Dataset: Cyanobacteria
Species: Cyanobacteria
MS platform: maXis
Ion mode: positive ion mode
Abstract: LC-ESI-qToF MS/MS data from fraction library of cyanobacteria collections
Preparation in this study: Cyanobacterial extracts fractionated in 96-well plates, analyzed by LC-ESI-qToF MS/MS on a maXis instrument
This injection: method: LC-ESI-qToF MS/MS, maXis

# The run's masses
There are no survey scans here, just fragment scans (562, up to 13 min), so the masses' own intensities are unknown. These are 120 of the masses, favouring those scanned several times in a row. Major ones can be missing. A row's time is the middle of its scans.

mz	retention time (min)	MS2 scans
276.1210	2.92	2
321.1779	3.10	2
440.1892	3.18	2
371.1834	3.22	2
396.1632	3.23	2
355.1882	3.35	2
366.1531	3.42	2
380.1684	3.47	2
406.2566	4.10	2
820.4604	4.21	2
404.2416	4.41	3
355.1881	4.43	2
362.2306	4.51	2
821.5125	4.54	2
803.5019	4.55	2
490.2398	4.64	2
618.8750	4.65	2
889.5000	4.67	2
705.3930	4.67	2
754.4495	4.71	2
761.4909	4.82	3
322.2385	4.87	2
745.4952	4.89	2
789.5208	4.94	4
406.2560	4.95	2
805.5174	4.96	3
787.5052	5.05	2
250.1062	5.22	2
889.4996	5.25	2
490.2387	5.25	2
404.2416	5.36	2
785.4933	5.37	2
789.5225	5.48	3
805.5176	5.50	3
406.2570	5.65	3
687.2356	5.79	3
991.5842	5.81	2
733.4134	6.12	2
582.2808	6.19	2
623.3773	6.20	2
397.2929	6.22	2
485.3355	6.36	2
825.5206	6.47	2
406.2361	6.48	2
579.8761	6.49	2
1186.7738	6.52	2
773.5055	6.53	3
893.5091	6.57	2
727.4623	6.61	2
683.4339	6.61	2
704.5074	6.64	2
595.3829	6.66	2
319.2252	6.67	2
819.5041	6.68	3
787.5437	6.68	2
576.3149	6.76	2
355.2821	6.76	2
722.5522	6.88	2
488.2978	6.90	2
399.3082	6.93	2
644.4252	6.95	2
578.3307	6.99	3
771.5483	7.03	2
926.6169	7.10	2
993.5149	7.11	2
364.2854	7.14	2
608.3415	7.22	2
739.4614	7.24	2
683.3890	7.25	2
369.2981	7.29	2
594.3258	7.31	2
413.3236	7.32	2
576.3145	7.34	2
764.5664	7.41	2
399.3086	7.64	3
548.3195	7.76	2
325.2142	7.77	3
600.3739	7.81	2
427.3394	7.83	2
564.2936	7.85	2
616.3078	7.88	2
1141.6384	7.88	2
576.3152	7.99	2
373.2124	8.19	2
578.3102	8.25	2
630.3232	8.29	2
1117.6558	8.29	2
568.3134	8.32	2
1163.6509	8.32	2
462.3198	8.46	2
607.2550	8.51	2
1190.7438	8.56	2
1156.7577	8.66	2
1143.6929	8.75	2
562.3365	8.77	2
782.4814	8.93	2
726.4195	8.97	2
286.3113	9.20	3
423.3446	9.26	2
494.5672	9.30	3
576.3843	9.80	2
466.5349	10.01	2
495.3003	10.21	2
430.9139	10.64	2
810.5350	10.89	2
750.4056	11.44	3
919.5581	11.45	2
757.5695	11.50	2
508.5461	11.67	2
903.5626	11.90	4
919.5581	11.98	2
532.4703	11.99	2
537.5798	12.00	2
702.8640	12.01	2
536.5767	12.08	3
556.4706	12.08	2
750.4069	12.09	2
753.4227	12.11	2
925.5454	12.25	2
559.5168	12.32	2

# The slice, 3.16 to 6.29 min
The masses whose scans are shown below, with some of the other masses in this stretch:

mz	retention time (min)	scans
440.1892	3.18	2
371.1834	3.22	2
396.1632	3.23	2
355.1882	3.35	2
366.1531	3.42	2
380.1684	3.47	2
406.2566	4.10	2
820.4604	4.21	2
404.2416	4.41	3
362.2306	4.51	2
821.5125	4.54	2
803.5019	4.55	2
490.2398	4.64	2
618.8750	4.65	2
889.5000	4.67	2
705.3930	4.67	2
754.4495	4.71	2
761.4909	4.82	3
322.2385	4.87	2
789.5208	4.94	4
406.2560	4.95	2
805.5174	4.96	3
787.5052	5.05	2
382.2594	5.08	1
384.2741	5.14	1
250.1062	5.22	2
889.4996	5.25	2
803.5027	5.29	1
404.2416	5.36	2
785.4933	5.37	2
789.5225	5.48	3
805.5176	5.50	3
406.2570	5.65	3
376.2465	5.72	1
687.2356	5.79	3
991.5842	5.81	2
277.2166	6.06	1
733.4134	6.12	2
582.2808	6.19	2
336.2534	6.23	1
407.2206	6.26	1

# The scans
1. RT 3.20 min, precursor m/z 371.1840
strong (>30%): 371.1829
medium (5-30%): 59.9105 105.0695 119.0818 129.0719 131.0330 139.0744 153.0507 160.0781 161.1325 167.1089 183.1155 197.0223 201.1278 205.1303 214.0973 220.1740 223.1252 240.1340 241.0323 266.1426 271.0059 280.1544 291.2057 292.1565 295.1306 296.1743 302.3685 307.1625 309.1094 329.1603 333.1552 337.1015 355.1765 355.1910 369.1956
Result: Tentative composition C20H28NaO5+. A better scan would help confirm this.

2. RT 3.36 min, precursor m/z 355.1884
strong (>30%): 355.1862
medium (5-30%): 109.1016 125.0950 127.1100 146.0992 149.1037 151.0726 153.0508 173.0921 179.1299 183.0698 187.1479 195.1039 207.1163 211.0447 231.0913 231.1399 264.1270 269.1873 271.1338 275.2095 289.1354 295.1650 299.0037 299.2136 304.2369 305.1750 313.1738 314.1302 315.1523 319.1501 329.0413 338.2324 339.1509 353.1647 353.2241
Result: Tentative composition C20H28NaO4+.

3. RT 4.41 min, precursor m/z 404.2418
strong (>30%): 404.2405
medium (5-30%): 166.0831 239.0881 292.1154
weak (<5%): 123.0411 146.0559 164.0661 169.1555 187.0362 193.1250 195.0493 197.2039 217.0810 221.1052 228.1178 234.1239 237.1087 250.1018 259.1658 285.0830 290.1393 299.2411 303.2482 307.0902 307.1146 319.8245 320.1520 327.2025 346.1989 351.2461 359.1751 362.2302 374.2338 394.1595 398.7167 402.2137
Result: Tentative composition C21H35NNaO5+. This ion alone may not settle the call.

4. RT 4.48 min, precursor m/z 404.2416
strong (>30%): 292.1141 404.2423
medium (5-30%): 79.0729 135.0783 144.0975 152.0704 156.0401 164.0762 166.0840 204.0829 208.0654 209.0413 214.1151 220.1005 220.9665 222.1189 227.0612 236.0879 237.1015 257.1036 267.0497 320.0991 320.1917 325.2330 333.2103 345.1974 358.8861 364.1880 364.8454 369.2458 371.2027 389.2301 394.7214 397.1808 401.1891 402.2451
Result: Tentative composition C21H35NNaO5+. This ion alone may not settle the call.

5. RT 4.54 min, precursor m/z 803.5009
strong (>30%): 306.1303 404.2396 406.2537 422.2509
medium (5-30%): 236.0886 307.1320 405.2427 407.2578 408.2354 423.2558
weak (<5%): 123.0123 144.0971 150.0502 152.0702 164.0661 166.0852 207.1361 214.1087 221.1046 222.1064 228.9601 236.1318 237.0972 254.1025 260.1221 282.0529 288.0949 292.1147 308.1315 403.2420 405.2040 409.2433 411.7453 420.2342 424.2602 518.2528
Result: Tentative composition C42H72N2NaO11+. This ion alone may not settle the call.

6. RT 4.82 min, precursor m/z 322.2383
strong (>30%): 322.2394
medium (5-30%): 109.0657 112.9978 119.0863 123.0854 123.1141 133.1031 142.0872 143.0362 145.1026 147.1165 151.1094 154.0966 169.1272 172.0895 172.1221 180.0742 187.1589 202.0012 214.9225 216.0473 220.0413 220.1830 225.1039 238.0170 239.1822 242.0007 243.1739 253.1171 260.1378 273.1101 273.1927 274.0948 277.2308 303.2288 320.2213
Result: Tentative composition C19H32NO3+.

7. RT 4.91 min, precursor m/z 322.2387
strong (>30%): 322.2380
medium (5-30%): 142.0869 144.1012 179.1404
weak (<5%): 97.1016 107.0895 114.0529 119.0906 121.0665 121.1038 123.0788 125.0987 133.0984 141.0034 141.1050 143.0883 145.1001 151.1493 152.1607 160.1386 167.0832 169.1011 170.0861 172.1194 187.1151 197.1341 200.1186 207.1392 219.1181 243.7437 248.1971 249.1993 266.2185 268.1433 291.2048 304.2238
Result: Tentative composition C19H32NO3+.

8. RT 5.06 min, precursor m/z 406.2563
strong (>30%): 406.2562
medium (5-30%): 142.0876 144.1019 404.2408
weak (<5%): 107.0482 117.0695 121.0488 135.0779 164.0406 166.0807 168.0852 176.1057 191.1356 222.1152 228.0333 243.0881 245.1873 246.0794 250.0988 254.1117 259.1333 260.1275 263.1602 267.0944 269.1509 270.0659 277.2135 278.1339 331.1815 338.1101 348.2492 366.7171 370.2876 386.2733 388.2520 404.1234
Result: Tentative composition C21H37NNaO5+. This ion alone may not settle the call.

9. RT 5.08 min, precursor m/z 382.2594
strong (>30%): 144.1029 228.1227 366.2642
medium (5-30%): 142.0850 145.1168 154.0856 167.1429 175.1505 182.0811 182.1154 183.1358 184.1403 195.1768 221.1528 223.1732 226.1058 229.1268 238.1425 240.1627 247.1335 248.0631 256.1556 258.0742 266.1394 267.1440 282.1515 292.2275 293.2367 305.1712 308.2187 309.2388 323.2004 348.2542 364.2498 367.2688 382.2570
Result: Tentative composition C21H36NO5+.

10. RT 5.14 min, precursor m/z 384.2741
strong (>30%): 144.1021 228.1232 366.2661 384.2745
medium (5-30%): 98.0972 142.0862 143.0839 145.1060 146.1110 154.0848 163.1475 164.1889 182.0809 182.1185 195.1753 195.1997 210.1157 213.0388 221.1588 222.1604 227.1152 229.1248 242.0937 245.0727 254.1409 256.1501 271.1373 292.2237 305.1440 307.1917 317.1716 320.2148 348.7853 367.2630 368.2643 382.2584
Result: Tentative composition C21H38NO5+.

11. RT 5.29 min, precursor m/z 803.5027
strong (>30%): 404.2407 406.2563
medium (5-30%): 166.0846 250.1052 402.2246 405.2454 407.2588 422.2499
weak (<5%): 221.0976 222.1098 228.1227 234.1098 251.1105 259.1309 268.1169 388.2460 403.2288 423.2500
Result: Tentative composition C42H72N2NaO11+. This ion alone may not settle the call.

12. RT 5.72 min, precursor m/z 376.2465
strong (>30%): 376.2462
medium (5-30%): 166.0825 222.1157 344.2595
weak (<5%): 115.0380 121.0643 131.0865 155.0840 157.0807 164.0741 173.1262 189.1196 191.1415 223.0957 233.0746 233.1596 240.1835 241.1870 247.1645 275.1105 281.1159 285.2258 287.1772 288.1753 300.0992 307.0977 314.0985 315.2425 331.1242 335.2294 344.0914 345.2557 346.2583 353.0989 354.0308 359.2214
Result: Tentative composition C20H35NNaO4+. This ion alone may not settle the call.

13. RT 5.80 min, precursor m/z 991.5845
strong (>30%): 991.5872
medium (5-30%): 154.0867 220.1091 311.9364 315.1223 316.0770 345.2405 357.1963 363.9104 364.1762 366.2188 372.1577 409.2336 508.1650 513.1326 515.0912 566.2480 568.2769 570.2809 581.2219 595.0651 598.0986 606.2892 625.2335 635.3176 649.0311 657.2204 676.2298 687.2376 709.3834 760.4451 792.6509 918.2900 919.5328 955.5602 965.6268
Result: Ion C50H80N8NaO11+, likely [M+Na]+ of C50H80N8O11; structure open. This ion alone may not settle the call.

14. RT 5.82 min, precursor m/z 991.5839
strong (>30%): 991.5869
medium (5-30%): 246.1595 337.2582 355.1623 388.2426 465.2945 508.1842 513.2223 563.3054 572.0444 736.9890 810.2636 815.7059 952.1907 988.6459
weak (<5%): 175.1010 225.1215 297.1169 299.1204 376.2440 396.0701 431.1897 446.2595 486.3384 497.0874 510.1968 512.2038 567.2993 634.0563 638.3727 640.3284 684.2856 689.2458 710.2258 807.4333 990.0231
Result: Tentative composition C50H80N8NaO11+. This ion alone may not settle the call.

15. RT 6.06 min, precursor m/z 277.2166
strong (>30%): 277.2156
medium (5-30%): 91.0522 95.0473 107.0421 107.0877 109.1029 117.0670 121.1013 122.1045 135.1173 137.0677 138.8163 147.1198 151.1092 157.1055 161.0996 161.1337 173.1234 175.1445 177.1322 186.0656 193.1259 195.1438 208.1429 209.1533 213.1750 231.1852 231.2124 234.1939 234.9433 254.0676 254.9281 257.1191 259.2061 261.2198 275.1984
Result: Composition C18H29O2+; not identified further.

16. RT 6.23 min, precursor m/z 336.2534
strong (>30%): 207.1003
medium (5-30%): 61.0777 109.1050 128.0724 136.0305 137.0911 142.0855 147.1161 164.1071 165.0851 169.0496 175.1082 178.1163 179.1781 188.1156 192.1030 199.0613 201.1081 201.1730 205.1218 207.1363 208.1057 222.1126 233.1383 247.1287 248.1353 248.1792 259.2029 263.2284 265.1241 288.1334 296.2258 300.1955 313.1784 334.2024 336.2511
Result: Tentative composition C20H34NO3+.

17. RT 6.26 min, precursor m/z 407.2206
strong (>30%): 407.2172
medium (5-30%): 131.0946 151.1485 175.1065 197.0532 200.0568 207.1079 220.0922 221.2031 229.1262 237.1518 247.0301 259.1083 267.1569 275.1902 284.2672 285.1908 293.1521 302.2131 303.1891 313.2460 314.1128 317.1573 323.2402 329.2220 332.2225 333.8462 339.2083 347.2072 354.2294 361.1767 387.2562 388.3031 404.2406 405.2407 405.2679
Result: Tentative composition C24H32NaO4+. This ion alone may not settle the call.

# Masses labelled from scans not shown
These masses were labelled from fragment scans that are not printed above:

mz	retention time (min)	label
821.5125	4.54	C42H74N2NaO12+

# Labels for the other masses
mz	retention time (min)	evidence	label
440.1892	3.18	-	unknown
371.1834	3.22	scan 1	tentatively C20H28NaO5+
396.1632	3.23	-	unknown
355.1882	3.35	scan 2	tentatively C20H28NaO4+
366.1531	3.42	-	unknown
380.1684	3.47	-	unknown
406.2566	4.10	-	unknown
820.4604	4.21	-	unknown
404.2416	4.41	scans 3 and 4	tentatively C21H35NNaO5+
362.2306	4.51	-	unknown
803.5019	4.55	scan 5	tentatively C42H72N2NaO11+
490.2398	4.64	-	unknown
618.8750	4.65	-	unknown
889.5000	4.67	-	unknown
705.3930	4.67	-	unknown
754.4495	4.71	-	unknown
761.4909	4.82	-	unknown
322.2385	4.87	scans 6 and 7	tentatively C19H32NO3+
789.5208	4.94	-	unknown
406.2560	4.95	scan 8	tentatively C21H37NNaO5+
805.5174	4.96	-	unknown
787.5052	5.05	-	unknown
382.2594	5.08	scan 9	tentatively C21H36NO5+
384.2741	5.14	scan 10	tentatively C21H38NO5+
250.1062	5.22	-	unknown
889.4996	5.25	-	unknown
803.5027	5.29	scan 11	tentatively C42H72N2NaO11+
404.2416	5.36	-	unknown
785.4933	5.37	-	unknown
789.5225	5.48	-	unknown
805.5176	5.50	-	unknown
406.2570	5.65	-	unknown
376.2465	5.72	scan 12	tentatively C20H35NNaO4+
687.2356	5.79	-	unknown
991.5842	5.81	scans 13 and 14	probably C50H80N8O11 [M+Na]+
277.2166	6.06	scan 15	probably C18H29O2+
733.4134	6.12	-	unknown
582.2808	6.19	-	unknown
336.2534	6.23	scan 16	tentatively C20H34NO3+
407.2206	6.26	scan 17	tentatively C24H32NaO4+